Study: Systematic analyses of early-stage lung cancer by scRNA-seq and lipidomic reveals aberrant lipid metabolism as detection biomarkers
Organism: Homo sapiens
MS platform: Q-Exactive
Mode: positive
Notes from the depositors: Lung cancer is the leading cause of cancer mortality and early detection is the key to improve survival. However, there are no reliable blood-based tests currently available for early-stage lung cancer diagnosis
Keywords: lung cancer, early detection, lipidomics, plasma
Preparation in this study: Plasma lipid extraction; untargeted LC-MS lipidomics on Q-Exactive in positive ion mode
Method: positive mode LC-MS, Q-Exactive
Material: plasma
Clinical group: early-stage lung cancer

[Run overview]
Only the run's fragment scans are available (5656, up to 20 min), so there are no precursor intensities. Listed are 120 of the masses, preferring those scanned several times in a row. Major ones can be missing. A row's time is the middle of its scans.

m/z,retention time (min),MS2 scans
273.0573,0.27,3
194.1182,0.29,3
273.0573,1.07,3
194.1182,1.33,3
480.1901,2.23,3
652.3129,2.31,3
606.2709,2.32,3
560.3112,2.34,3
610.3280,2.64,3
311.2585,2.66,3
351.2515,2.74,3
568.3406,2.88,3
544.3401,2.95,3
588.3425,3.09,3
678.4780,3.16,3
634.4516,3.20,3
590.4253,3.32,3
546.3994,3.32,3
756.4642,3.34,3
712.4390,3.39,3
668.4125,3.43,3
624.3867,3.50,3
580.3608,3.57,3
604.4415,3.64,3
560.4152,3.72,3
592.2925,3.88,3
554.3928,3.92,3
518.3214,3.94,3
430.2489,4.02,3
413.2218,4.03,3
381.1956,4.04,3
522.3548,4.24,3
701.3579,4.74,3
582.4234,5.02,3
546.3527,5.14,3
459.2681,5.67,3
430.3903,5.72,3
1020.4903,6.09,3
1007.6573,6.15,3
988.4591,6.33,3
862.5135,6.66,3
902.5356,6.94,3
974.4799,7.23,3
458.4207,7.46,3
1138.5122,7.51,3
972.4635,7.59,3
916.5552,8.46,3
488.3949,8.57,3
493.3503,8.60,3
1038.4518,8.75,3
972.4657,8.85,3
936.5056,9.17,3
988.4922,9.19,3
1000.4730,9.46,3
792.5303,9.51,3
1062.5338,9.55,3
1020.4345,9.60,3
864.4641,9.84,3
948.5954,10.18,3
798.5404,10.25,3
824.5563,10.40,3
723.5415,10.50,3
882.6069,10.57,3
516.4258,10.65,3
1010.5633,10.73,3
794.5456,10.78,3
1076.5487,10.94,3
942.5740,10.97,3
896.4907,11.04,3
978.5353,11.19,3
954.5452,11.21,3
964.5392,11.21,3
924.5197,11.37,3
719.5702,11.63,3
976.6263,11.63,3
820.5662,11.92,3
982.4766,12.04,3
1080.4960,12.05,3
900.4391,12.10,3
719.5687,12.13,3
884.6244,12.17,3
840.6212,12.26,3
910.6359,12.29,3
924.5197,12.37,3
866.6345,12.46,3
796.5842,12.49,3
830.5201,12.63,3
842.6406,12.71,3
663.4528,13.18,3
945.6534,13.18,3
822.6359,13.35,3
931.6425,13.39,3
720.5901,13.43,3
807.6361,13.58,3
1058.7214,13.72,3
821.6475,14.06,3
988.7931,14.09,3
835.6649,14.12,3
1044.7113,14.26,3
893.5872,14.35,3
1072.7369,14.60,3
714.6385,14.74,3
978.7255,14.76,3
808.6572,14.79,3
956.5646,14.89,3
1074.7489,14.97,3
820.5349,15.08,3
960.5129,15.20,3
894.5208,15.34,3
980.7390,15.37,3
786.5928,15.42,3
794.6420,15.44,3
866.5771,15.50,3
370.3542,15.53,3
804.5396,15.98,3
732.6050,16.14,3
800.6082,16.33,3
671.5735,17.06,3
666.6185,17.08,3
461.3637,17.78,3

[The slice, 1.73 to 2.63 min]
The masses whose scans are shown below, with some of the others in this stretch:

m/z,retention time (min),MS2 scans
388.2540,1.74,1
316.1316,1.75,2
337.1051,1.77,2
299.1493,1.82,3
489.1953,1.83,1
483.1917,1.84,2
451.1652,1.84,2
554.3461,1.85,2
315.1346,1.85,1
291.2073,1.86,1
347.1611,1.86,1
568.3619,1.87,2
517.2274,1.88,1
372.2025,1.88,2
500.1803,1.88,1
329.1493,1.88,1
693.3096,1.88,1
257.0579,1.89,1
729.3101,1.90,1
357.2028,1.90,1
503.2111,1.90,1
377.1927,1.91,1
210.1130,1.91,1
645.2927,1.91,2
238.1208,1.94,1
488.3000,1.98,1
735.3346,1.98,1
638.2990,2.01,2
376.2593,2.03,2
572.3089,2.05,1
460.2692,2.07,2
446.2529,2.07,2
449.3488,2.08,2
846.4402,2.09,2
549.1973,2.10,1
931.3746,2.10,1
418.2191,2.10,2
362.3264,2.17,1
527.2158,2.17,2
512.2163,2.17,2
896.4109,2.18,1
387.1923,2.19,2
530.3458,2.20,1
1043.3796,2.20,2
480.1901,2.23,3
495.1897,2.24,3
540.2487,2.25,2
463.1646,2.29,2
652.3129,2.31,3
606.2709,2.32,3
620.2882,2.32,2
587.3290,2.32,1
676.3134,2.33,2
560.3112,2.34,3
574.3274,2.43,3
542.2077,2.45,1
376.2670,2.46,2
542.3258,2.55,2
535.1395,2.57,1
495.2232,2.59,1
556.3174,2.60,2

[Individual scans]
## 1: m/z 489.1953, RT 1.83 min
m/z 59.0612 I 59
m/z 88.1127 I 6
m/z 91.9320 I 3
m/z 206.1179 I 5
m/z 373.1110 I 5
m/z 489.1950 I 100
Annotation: Ion formula C20H34NaO12+; adduct and structure open. This ion alone may not settle the call.

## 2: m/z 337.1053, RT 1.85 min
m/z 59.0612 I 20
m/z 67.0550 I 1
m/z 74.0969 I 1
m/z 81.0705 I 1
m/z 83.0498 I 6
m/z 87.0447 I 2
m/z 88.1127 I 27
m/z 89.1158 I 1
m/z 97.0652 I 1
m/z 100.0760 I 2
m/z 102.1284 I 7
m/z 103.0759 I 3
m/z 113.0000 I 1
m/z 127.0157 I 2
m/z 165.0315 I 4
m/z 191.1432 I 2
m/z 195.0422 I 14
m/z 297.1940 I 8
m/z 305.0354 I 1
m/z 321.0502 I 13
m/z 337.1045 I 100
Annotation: Best ion formula, uncertain: C15H22KO6+. This ion alone may not settle the call.

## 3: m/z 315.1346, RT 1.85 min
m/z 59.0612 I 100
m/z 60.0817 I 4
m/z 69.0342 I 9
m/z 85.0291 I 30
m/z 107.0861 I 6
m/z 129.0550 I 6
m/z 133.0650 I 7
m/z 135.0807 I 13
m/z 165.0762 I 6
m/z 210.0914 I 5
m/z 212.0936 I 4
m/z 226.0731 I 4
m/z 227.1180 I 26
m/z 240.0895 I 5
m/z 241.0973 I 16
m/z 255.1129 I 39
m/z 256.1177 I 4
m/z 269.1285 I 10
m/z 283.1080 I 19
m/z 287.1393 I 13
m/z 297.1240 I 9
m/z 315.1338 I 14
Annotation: C17H19N2O4+; most likely C17H18N2O4 as [M+H]+. No structure assigned. Confidence 0.79.
Fragment ions:
- 59.0612 C2H7N2+
- 60.0817 C3H10N+
- 69.0342 C4H5O+
- 85.0291 C4H5O2+
- 107.0861 C8H11+
- 129.0550 C6H9O3+ (C11H10N2O lost)
- 133.0650 C9H9O+ (C8H10N2O3 lost)
- 135.0807 C9H11O+ (C8H8N2O3 lost)
- 210.0914 C14H12NO+ (C3H7NO3 lost)
- 212.0936 C10H14NO4+ (C7H5N lost)
- 227.1180 C14H15N2O+ (C3H4O3 lost)
- 241.0973 C14H13N2O2+ (C3H6O2 lost)
- 255.1129 C15H15N2O2+ (C2H4O2 lost)
- 269.1285 C16H17N2O2+ (CH2O2 lost)
- 283.1080 C16H15N2O3+ (CH4O lost)
- 287.1393 C16H19N2O3+ (CO lost)
- 297.1240 C17H17N2O3+ (H2O lost)
- 315.1338 precursor

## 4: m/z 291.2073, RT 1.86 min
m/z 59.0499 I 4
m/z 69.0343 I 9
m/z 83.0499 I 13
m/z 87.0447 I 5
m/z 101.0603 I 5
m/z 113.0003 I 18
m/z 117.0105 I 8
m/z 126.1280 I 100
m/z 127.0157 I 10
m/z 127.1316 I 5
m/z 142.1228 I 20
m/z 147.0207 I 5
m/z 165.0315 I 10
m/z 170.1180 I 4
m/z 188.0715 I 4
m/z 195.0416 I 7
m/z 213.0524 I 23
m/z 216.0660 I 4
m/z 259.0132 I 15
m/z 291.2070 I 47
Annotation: C17H27N2O2+; most likely C17H26N2O2 as [M+H]+. No structure assigned. Confidence 0.81.
Fragment ions:
- 59.0499 C3H7O+
- 69.0343 C4H5O+
- 83.0499 C5H7O+
- 87.0447 C4H7O2+
- 101.0603 C5H9O2+ (C12H18N2 lost)
- 126.1280 C8H16N+ (C9H11NO2 lost)
- 142.1228 C8H16NO+ (C9H11NO lost)
- 170.1180 C9H16NO2+ (C8H11N lost)
- 291.2070 precursor

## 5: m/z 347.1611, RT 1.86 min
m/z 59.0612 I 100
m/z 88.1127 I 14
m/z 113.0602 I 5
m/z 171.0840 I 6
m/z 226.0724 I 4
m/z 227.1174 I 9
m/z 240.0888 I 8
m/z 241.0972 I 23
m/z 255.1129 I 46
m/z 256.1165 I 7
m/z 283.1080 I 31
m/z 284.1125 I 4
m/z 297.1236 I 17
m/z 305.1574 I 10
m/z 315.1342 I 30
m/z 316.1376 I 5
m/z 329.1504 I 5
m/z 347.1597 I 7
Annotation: C18H23N2O5+; most likely C18H22N2O5 as [M+H]+. No structure assigned. A better scan would help confirm this. Confidence 0.87.
Fragment ions:
- 59.0612 C2H7N2+
- 88.1127 C5H14N+
- 113.0602 C6H9O2+
- 226.0724 C10H12NO5+ (C8H11N lost)
- 227.1174 C14H15N2O+ (C4H8O4 lost)
- 240.0888 C11H14NO5+ (C7H9N lost)
- 241.0972 C14H13N2O2+ (C4H10O3 lost)
- 255.1129 C15H15N2O2+ (C3H8O3 lost)
- 283.1080 C16H15N2O3+
- 297.1236 C17H17N2O3+
- 315.1342 C17H19N2O4+ (CH4O lost)
- 329.1504 C18H21N2O4+ (H2O lost)
- 347.1597 precursor

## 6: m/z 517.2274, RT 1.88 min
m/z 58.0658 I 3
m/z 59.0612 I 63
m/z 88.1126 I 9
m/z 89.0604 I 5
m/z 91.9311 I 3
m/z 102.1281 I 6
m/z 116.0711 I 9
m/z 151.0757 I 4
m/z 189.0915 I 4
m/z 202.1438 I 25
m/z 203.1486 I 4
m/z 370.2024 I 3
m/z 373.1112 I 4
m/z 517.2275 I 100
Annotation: Fragments with one fitting formula: 116.0711 C5H10NO2+, 102.1281 C6H16N+, 89.0604 C4H9O2+, 88.1126 C5H14N+, 59.0612 C2H7N2+, 58.0658 C3H8N+. No formula scored well. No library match.

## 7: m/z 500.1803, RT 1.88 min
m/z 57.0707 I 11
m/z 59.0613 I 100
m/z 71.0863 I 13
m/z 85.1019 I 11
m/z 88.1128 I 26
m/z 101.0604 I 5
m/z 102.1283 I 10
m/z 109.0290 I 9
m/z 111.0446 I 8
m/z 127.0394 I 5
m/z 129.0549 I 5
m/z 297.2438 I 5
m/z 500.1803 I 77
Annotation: Fragments with one fitting formula: 102.1283 C6H16N+, 88.1128 C5H14N+, 85.1019 C6H13+, 71.0863 C5H11+, 59.0613 C2H7N2+, 57.0707 C4H9+. No formula scored well. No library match.

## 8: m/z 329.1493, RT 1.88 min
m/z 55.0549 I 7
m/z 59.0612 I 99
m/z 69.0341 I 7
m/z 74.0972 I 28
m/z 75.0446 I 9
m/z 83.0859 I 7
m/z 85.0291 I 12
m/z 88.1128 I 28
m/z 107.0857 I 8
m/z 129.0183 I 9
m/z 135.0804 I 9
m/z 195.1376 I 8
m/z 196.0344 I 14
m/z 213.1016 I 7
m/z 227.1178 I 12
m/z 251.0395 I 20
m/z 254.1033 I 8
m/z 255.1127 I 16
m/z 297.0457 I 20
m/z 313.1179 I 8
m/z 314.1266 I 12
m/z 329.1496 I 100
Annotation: Comes out with scan 5, and the two masses fit one molecule, C18H22N2O5, as [M+H]+ there and [M+H-H2O]+ here. That would make the ion C18H21N2O4+.
Fragment ions:
- 55.0549 C4H7+
- 59.0612 C2H7N2+
- 69.0341 C4H5O+
- 74.0972 C4H12N+
- 75.0446 C3H7O2+
- 83.0859 C6H11+
- 85.0291 C4H5O2+
- 88.1128 C5H14N+
- 107.0857 C8H11+
- 129.0183 C5H5O4+
- 135.0804 C9H11O+ (C9H10N2O3 lost)
- 213.1016 C13H13N2O+ (C5H8O3 lost)
- 227.1178 C14H15N2O+ (C4H6O3 lost)
- 255.1127 C15H15N2O2+ (C3H6O2 lost)
- 313.1179 C17H17N2O4+ (CH4 lost)
- 329.1496 precursor

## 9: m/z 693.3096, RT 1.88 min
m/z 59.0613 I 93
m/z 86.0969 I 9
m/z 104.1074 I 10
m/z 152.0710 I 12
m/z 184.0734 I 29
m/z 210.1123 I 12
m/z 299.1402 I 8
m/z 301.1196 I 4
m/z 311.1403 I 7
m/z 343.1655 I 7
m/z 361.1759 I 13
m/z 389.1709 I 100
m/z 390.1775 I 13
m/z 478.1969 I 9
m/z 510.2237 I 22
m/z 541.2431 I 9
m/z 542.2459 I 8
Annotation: Comes out with scan 5, and together they fit one molecule, C18H22N2O5, as [M+H]+ there and [2M+H]+ here. Going by this scan only: Fragments with one fitting formula: 104.1074 C5H14NO+, 86.0969 C5H12N+, 59.0613 C2H7N2+. No formula scored well. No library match.

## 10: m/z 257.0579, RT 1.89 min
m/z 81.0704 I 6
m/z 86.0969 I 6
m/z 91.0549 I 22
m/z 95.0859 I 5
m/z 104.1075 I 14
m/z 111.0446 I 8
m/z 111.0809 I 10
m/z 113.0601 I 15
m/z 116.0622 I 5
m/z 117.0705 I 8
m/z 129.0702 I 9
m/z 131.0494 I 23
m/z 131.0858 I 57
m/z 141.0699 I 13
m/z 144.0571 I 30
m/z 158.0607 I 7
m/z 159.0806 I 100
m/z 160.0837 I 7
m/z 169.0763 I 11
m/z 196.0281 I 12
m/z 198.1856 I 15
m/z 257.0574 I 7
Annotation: Losses from the precursor: H3PO4 to 159.0806. Fragments with one fitting formula: 131.0858 C10H11+, 129.0702 C10H9+, 117.0705 C9H9+, 95.0859 C7H11+, 91.0549 C7H7+, 81.0704 C6H9+. No formula scored well. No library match.

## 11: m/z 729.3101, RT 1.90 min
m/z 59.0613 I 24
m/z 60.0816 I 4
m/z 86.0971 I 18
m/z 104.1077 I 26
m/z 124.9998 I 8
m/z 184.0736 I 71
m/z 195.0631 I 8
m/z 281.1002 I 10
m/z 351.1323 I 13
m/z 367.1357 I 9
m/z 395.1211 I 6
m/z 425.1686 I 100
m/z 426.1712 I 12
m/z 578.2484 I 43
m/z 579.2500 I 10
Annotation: Fragments with one fitting formula: 104.1077 C5H14NO+, 86.0971 C5H12N+, 59.0613 C2H7N2+. Tentative formulas, best first: C39H45N4O10+, score 0.15. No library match.

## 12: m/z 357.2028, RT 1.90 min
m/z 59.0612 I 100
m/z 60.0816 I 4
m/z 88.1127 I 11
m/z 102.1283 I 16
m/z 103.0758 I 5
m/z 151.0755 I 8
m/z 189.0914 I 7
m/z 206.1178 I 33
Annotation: Best ion formula, uncertain: C22H29O4+. A better scan would help confirm this. Some main peaks are unassigned, so the spectrum may be mixed.

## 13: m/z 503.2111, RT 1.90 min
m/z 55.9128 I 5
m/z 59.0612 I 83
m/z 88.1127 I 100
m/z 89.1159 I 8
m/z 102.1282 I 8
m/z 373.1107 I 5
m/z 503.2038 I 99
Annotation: Fragments with one fitting formula: 102.1282 C6H16N+, 88.1127 C5H14N+, 59.0612 C2H7N2+. No formula scored well. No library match.

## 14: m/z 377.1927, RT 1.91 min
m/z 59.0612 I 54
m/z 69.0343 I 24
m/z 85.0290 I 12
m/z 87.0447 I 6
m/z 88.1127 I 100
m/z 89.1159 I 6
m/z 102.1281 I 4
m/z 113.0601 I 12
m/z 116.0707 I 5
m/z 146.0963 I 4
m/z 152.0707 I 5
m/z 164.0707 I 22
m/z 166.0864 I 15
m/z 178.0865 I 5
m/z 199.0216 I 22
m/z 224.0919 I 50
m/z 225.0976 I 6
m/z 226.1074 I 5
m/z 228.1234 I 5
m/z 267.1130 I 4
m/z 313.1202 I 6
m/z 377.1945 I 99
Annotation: Fragments with one fitting formula: 116.0707 C5H10NO2+, 88.1127 C5H14N+, 87.0447 C4H7O2+, 85.0290 C4H5O2+, 59.0612 C2H7N2+. Tentative formulas, best first: C16H29N2O8+, score 0.12. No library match.

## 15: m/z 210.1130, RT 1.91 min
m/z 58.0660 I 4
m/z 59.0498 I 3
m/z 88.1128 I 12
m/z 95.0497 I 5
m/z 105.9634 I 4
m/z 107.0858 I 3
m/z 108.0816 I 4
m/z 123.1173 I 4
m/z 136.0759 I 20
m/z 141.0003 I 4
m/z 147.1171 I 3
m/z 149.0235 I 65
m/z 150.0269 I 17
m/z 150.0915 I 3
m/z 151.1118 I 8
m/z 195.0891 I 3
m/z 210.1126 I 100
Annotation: Best ion formula, uncertain: C11H16NO3+.

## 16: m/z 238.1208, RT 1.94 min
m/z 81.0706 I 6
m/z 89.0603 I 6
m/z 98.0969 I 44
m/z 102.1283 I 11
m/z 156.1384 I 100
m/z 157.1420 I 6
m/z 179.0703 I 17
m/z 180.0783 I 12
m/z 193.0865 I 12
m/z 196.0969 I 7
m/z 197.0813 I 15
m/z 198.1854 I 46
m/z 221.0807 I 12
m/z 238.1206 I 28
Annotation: Fragments with one fitting formula: 102.1283 C6H16N+, 98.0969 C6H12N+, 89.0603 C4H9O2+, 81.0706 C6H9+. No formula scored well. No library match.

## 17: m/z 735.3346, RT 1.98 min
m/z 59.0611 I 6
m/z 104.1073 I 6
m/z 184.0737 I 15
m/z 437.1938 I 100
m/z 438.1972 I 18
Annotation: Fragments with one fitting formula: 104.1073 C5H14NO+, 59.0611 C2H7N2+. No formula scored well. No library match.

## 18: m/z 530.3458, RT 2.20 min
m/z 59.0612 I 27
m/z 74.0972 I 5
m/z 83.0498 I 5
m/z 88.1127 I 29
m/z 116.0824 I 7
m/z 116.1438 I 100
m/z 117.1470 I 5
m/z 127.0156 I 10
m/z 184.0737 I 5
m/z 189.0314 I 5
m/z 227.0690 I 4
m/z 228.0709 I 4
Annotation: Fragments with one fitting formula: 116.1438 C7H18N+, 88.1127 C5H14N+, 59.0612 C2H7N2+. No formula scored well. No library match.

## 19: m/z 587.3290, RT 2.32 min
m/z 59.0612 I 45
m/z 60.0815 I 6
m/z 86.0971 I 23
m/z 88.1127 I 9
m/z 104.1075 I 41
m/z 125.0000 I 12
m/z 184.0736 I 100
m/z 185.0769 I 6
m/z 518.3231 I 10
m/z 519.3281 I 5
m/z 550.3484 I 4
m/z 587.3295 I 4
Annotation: Fragments with one fitting formula: 104.1075 C5H14NO+, 88.1127 C5H14N+, 86.0971 C5H12N+, 60.0815 C3H10N+, 59.0612 C2H7N2+. No formula scored well. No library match.

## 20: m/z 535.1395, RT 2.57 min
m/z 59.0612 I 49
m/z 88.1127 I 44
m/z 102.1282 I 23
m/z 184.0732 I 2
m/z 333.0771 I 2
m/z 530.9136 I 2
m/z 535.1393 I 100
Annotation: Fragments with one fitting formula: 102.1282 C6H16N+, 88.1127 C5H14N+, 59.0612 C2H7N2+. Tentative formulas, best first: C20H27N2O15+, score 0.12. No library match.

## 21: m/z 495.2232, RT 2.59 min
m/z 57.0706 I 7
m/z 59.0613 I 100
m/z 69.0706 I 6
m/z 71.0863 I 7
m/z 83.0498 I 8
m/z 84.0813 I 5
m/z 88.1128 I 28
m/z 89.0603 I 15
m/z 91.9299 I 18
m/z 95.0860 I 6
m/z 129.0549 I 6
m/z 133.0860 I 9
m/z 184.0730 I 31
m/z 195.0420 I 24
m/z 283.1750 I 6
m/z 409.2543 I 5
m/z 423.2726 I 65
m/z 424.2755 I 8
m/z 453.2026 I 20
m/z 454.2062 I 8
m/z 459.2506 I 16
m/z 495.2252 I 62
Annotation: Losses from the precursor: HCl to 459.2506. Fragments with one fitting formula: 95.0860 C7H11+, 89.0603 C4H9O2+, 88.1128 C5H14N+, 84.0813 C5H10N+, 71.0863 C5H11+, 69.0706 C5H9+, 59.0613 C2H7N2+, 57.0706 C4H9+. No formula scored well. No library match.

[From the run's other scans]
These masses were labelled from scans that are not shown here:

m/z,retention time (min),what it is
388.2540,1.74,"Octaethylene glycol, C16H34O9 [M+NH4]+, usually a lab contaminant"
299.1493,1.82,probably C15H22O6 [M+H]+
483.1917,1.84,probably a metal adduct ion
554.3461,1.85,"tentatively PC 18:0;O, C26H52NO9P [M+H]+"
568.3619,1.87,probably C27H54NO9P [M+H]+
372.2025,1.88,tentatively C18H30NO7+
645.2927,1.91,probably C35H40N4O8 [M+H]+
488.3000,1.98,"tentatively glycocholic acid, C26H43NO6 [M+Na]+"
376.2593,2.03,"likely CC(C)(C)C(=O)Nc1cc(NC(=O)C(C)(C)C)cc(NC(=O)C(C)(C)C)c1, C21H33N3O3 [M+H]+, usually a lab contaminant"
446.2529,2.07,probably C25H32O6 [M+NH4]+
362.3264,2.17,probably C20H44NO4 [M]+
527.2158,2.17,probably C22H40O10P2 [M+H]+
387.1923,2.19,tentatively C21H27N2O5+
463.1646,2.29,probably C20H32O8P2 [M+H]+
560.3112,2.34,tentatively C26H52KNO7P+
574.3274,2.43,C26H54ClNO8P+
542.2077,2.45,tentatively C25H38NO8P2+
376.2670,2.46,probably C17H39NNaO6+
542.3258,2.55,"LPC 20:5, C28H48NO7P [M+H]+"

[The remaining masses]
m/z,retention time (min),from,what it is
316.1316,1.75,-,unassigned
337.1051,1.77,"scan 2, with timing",probably [M+K]+ of the molecule that gives 299.1493 (C15H22O6)
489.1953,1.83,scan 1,probably C20H34NaO12+
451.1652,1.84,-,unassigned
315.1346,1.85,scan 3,probably C17H18N2O4 [M+H]+
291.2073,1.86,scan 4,probably C17H26N2O2 [M+H]+
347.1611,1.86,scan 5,probably C18H22N2O5 [M+H]+
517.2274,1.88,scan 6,unassigned
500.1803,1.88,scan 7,unassigned
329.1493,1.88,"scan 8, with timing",probably [M+H-H2O]+ of the molecule that gives 347.1611 (C18H22N2O5)
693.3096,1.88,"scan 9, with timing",probably [2M+H]+ of the molecule that gives 347.1611 (C18H22N2O5)
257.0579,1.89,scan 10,unassigned
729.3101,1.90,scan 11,unassigned
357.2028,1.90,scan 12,tentatively C22H29O4+ (the spectrum may be mixed)
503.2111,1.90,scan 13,unassigned
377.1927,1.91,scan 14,unassigned
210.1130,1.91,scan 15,tentatively C11H16NO3+
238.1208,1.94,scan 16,unassigned
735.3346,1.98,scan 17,unassigned
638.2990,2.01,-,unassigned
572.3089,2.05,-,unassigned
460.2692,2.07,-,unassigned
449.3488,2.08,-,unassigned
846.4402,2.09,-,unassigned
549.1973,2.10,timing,probably [M+Na]+ of the molecule that gives 527.2158 (C22H40O10P2)
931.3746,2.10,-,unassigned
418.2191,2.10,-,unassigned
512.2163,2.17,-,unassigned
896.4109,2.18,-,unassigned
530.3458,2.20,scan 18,unassigned
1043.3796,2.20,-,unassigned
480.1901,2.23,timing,probably [M+NH4]+ of the molecule that gives 463.1646 (C20H32O8P2)
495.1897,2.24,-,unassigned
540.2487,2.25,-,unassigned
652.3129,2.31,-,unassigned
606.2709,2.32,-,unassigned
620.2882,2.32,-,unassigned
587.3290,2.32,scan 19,unassigned
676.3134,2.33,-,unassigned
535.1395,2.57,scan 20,unassigned
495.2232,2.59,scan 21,unassigned
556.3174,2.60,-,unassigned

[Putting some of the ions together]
- At 1.82 min, 2 masses probably come from one molecule, C15H22O6: 299.1493 [M+H]+ and 337.1051 [M+K]+.
- At 1.86 min, 3 masses probably come from one molecule, C18H22N2O5: 347.1611 [M+H]+, 329.1493 [M+H-H2O]+ and 693.3096 [2M+H]+.
- At 2.17 min, 2 masses probably come from one molecule, C22H40O10P2: 527.2158 [M+H]+ and 549.1973 [M+Na]+.
- At 2.29 min, 2 masses probably come from one molecule, C20H32O8P2: 463.1646 [M+H]+ and 480.1901 [M+NH4]+.